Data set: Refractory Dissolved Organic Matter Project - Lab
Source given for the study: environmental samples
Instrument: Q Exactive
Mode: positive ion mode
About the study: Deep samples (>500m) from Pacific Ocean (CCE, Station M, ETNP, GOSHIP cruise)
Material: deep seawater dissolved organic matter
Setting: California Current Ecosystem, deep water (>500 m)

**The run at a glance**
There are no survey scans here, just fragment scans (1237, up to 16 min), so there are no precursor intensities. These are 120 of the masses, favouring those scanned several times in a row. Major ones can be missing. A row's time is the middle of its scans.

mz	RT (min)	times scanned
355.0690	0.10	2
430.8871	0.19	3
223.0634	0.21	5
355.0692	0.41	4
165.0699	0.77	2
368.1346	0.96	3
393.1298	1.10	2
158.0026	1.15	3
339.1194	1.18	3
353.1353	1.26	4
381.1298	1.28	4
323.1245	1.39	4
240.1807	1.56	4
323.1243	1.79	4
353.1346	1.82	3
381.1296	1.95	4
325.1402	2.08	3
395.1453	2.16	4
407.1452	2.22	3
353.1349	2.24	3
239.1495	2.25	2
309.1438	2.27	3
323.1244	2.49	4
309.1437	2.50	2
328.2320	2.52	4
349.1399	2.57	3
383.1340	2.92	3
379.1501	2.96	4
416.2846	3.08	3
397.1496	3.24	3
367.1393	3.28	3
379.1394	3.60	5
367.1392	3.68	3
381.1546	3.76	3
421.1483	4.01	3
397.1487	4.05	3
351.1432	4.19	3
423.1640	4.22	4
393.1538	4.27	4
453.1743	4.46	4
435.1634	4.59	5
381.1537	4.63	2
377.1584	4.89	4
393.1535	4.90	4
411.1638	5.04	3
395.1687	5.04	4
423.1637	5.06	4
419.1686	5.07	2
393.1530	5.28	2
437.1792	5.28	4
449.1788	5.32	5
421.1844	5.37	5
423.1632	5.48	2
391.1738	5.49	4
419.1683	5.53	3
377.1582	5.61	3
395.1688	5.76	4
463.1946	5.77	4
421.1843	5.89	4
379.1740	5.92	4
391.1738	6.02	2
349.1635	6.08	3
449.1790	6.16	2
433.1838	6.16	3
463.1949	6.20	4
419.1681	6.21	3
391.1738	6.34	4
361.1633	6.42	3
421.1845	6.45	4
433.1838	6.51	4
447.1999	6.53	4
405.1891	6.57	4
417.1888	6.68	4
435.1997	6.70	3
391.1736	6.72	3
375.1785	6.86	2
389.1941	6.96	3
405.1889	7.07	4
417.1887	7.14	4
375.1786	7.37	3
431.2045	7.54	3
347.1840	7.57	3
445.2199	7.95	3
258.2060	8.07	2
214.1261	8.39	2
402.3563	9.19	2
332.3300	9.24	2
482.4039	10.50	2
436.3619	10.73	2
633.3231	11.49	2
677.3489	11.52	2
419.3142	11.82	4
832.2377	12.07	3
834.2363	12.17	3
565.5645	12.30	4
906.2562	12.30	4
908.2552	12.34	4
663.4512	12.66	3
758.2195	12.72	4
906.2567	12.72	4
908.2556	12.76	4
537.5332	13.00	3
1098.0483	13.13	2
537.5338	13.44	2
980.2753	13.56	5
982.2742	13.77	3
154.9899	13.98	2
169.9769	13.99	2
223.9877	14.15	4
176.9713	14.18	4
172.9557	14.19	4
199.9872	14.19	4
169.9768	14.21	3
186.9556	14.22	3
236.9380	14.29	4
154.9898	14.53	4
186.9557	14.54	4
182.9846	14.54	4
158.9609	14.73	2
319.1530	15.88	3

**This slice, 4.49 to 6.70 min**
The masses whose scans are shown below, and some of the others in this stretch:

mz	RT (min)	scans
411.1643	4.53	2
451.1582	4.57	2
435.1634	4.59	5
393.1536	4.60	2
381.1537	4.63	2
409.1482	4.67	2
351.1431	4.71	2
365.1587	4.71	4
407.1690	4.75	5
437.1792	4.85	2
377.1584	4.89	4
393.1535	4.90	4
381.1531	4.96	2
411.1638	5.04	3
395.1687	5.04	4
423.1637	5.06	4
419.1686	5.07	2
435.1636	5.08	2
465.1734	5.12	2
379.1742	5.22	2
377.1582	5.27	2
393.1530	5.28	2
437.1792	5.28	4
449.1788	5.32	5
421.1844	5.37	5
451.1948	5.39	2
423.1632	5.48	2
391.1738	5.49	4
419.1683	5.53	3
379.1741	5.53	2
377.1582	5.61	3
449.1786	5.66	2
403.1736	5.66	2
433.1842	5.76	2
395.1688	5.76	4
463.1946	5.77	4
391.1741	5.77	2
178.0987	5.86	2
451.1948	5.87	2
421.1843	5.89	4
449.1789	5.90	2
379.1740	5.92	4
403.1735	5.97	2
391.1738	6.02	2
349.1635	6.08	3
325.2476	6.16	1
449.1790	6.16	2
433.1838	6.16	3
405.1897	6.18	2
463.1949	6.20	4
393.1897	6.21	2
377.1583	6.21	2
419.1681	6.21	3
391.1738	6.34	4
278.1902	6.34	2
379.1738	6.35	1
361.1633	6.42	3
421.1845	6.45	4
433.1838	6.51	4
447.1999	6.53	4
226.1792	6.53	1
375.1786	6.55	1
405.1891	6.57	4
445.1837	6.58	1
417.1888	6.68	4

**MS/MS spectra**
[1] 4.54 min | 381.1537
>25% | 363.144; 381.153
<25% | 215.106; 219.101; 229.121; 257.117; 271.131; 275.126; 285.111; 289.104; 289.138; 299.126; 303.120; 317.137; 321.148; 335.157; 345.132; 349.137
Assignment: Ion C19H25O8+, likely [M+H]+ of C19H24O8; structure open.
Peak assignments:
  215.106 C14H15O2+ loss of C5H10O6
  219.101 C13H15O3+ loss of C6H10O5
  229.121 C15H17O2+ loss of C4H8O6
  257.117 C16H17O3+ loss of C3H8O5
  271.131 C17H19O3+ loss of C2H6O5
  275.126 C16H19O4+ loss of C3H6O4
  285.111 C17H17O4+
  299.126 C18H19O4+
  303.120 C17H19O5+ loss of C2H6O3
  317.137 C18H21O5+ loss of CH2O2 + H2O
  345.132 C19H21O6+ loss of 2 H2O
  381.153 C19H25O8+ (precursor)

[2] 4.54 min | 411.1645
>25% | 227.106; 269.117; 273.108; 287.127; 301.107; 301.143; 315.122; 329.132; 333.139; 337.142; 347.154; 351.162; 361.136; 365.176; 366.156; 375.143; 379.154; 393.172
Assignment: Ion formula probably C20H27O9+. This scan alone may not settle the call.

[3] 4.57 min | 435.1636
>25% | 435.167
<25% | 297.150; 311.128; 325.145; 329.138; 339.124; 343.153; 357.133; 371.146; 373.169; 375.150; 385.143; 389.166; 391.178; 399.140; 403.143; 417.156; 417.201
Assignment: Mass differences fit CH2O2 + H2O to 371.146.

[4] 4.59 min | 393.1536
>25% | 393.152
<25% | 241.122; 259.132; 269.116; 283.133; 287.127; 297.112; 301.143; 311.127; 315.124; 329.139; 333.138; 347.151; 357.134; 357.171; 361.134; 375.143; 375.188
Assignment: Ion C20H25O8+, likely [M+H]+ of C20H24O8; structure open.

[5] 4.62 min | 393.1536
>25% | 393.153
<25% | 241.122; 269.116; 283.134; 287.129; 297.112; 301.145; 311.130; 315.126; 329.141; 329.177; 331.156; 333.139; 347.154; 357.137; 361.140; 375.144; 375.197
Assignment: Ion formula C20H25O8+; adduct and structure open. This scan alone may not settle the call.

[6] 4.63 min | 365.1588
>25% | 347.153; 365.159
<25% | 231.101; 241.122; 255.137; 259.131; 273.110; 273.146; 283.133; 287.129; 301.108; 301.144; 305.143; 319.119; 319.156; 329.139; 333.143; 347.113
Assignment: Ion formula C19H25O7+; adduct and structure open. This scan alone may not settle the call.

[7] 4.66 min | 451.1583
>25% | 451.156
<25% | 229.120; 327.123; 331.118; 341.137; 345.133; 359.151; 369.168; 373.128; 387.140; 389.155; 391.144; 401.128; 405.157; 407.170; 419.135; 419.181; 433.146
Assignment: Ion formula C22H27O10+; adduct and structure open.

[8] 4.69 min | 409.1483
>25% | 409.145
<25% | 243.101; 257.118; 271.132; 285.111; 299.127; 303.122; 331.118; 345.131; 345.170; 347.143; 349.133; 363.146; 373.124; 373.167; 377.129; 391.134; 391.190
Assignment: Ion formula probably C20H25O9+.

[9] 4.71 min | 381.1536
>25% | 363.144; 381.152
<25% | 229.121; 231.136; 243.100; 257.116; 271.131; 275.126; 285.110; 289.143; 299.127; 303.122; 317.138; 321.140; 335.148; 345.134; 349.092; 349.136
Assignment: Ion C19H25O8+, likely [M+H]+ of C19H24O8; structure open.

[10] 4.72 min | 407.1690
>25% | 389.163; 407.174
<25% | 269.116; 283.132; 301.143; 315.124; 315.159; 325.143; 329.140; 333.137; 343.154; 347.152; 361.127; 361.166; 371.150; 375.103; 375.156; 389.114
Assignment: Mass differences fit C2H6O to 361.127.

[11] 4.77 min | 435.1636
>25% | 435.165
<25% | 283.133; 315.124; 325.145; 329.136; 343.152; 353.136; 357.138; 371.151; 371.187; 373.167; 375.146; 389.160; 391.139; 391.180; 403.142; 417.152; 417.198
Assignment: Ion formula C22H27O9+; adduct and structure open. This scan alone may not settle the call.

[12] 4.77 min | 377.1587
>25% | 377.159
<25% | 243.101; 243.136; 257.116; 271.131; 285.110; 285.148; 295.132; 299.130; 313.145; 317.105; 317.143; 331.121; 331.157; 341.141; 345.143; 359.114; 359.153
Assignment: Ion formula probably C20H25O7+. This scan alone may not settle the call.

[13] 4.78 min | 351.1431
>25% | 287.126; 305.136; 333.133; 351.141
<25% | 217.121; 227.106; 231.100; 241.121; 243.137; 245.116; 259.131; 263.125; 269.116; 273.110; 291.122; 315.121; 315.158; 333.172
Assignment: Ion C18H23O7+, likely [M+H]+ of C18H22O7; structure open.
Peak assignments:
  217.121 C14H17O2+ loss of C4H6O5
  227.106 C15H15O2+ loss of C3H8O5
  231.100 C14H15O3+ loss of C4H8O4
  241.121 C16H17O2+ loss of C2H6O5
  243.137 C16H19O2+ loss of C2H4O5
  245.116 C15H17O3+ loss of C3H6O4
  259.131 C16H19O3+ loss of C2H4O4
  269.116 C17H17O3+
  273.110 C16H17O4+ loss of C2H6O3
  287.126 C17H19O4+ loss of CH2O2 + H2O
  291.122 C16H19O5+ loss of C2H4O2
  305.136 C17H21O5+ loss of CH2O2
  315.121 C18H19O5+ loss of 2 H2O
  351.141 C18H23O7+ (precursor)

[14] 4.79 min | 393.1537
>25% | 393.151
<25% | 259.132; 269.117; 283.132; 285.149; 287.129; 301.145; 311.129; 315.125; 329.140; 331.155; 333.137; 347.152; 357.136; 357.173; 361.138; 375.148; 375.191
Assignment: Ion formula C20H25O8+; adduct and structure open. This scan alone may not settle the call.

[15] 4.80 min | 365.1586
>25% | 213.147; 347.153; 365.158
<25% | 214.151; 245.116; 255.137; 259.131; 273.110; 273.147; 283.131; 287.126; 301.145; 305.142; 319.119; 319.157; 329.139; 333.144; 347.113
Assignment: Ion C19H25O7+, likely [M+H]+ of C19H24O7; structure open.

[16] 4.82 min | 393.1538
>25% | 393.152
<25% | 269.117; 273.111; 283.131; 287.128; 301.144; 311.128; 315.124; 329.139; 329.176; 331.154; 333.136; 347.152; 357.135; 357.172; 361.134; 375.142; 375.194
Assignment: Ion formula C20H25O8+; adduct and structure open. This scan alone may not settle the call.

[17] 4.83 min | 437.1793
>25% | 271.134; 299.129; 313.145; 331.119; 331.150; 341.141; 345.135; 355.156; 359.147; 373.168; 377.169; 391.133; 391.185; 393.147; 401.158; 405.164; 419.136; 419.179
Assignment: Ion formula probably C22H29O9+. Another ion of the same compound would help confirm this.

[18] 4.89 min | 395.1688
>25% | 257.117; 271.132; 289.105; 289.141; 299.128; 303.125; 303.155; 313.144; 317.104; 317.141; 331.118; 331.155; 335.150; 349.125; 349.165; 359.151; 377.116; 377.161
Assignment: Mass differences fit C2H6O to 349.125.

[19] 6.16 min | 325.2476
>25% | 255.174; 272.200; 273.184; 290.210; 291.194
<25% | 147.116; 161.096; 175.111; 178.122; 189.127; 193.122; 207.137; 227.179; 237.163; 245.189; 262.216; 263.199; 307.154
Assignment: Ion formula probably C18H33N2O3+. This spectrum alone may not be enough to confirm it.

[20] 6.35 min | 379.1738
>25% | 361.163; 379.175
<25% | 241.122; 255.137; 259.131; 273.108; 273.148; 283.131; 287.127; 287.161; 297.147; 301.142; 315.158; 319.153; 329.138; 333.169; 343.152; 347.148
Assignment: Ion C20H27O7+, likely [M+H]+ of C20H26O7; structure open.
Peak assignments:
  241.122 C16H17O2+ loss of C4H10O5
  255.137 C17H19O2+ loss of C3H8O5
  259.131 C16H19O3+ loss of C4H8O4
  273.148 C17H21O3+ loss of C3H6O4
  283.131 C18H19O3+
  287.127 C17H19O4+ loss of C3H8O3
  297.147 C19H21O3+
  301.142 C18H21O4+ loss of C2H6O3
  315.158 C19H23O4+ loss of CH2O2 + H2O
  319.153 C18H23O5+ loss of C2H4O2
  329.138 C19H21O5+
  343.152 C20H23O5+ loss of 2 H2O
  361.163 C20H25O6+ loss of H2O
  379.175 C20H27O7+ (precursor)

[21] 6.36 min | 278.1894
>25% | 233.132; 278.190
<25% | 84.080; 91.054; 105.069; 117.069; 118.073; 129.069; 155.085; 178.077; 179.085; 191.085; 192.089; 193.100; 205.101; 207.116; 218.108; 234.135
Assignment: Neutral formula C20H23N ([M+H]+); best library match Amitriptyline, SMILES CN(C)CCC=C1c2ccccc2CCc2ccccc21. (Benzenoids > Dibenzocycloheptenes).
Peak assignments:
  84.080 C5H10N+ loss of C15H14
  91.054 C7H7+ benzyl/tropylium
  105.069 C8H9+ loss of C12H15N
  117.069 C9H9+ loss of C11H15N
  155.085 C12H11+ loss of C8H13N
  179.085 C14H11+ loss of C6H13N
  191.085 C15H11+ loss of C5H13N
  205.101 C16H13+ loss of C4H11N
  233.132 C18H17+ loss of C2H7N
  278.190 C20H24N+ (precursor)

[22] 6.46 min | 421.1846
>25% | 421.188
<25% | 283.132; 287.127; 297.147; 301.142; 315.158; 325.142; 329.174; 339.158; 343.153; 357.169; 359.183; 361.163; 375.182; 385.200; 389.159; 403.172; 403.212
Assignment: Mass differences fit C2H4O2 to 361.163.

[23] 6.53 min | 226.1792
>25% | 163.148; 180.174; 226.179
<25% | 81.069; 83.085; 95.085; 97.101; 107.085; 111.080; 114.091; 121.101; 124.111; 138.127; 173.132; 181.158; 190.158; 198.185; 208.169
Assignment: Ion formula C13H24NO2+; adduct and structure open.
Peak assignments:
  81.069 C6H9+ loss of C7H15NO2
  83.085 C6H11+ loss of C7H13NO2
  95.085 C7H11+ loss of C6H13NO2
  97.101 C7H13+ loss of C6H11NO2
  107.085 C8H11+ loss of C5H13NO2
  111.080 C7H11O+ loss of C6H13NO
  114.091 C6H12NO+ loss of C7H12O
  121.101 C9H13+ loss of C4H11NO2
  124.111 C8H14N+ loss of C5H10O2
  138.127 C9H16N+ loss of C4H8O2
  163.148 C12H19+ loss of CH5NO2
  173.132 C13H17+ loss of 2 H2O + NH3
  180.174 C12H22N+ loss of CH2O2
  181.158 C12H21O+ loss of CH3NO
  190.158 C13H20N+ loss of 2 H2O
  198.185 C12H24NO+ loss of CO
  208.169 C13H22NO+ loss of H2O
  226.179 C13H24NO2+ (precursor)

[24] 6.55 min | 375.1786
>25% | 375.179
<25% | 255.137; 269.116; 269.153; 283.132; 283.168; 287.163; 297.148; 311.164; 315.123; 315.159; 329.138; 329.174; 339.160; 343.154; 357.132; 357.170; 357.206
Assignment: Ion C21H27O6+, likely [M+H]+ of C21H26O6; structure open.

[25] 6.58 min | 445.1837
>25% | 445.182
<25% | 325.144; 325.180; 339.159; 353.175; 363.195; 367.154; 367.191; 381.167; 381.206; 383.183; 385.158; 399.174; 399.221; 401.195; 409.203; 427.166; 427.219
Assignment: Ion formula probably C24H29O8+. Another ion of the same compound would help confirm this.

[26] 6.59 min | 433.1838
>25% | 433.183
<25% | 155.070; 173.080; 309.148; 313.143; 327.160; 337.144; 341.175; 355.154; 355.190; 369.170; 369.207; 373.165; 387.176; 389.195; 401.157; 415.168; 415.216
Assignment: Ion formula C23H29O8+; adduct and structure open. This scan alone may not settle the call.

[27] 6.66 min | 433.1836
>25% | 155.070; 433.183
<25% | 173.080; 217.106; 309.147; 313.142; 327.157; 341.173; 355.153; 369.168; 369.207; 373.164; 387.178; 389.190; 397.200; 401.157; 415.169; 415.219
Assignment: [M+H]+ of C23H28O8; a weak lead is Salvinorin A, COC(=O)C1CC(OC(C)=O)C(=O)C2C1(C)CCC1C(=O)OC(c3ccoc3)CC12C or something close to it.
Peak assignments:
  155.070 C8H11O3+
  173.080 C8H13O4+
  217.106 C10H17O5+
  309.147 C20H21O3+ loss of C3H8O5
  313.142 C19H21O4+ loss of C4H8O4
  327.157 C20H23O4+ loss of C3H6O4
  341.173 C21H25O4+ loss of C2H4O4
  369.168 C22H25O5+ loss of CH2O2 + H2O
  373.164 C21H25O6+ loss of C2H4O2
  387.178 C22H27O6+ loss of CH2O2
  401.157 C22H25O7+ loss of CH4O
  433.183 C23H29O8+ (precursor)
Ranked candidates for C23H28O8 [M+H]+:
  Salvinorin A, COC(=O)C1CC(OC(C)=O)C(=O)C2C1(C)CCC1C(=O)OC(c3ccoc3)CC12C: 0.23
  not listed: 0.77

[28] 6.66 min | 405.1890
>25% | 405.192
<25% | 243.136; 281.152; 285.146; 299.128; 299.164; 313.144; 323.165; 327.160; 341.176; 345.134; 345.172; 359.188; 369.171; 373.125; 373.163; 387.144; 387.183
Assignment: Mass differences fit CH4O to 373.163, C6H10O5 to 243.136.

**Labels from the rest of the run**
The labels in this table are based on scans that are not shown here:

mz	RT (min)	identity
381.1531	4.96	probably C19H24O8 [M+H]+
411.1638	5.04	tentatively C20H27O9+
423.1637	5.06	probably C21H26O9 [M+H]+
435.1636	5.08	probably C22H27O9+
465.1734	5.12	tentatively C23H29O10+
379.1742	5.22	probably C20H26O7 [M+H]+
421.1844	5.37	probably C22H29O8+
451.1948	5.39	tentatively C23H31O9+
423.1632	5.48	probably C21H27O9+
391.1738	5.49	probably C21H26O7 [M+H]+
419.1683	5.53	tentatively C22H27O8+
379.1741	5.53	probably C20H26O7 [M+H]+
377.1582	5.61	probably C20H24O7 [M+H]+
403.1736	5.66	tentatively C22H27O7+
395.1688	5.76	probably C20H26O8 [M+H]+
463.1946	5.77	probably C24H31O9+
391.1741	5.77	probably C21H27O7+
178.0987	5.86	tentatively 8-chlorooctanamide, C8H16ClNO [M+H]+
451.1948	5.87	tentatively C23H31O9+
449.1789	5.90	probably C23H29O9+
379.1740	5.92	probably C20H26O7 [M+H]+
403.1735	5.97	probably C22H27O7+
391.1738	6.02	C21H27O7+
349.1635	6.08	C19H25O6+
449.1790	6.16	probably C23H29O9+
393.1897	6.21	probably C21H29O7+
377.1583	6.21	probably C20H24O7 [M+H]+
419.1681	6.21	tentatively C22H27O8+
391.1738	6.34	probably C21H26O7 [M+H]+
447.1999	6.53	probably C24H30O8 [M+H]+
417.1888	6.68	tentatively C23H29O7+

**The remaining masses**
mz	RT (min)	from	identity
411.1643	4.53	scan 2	tentatively C20H27O9+
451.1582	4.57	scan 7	probably C22H27O10+
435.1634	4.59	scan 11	probably C22H27O9+
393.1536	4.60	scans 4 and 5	probably C20H24O8 [M+H]+
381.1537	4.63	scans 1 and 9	probably C19H24O8 [M+H]+
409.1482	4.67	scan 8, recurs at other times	tentatively C20H25O9+ (perhaps background, or a peak's tail)
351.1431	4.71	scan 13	probably C18H22O7 [M+H]+
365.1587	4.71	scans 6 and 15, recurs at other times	probably C19H24O7 [M+H]+ (perhaps background, or a peak's tail)
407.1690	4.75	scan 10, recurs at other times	no label (perhaps background, or a peak's tail)
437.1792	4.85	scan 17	tentatively C22H29O9+
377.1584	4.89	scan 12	tentatively C20H25O7+
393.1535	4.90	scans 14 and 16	probably C20H25O8+
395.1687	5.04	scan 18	no label
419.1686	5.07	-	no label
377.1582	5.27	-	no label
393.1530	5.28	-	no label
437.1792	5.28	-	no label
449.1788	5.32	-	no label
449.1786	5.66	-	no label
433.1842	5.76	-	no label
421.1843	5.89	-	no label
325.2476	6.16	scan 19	tentatively C18H33N2O3+
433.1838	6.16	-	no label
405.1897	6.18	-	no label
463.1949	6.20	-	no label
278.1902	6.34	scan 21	putatively Amitriptyline, C20H23N [M+H]+
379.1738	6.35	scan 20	probably C20H26O7 [M+H]+
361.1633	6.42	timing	probably [M+H-H2O]+ of the molecule that gives 379.1738 (C20H26O7)
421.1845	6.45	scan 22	no label
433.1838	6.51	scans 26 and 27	tentatively Salvinorin A or an isomer, C23H28O8 [M+H]+
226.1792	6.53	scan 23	C13H24NO2+
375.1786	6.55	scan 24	probably C21H26O6 [M+H]+
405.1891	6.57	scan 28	no label
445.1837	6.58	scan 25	tentatively C24H29O8+

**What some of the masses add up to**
- At 6.35 min, 2 masses probably come from one molecule, C20H26O7: 379.1738 [M+H]+ and 361.1633 [M+H-H2O]+.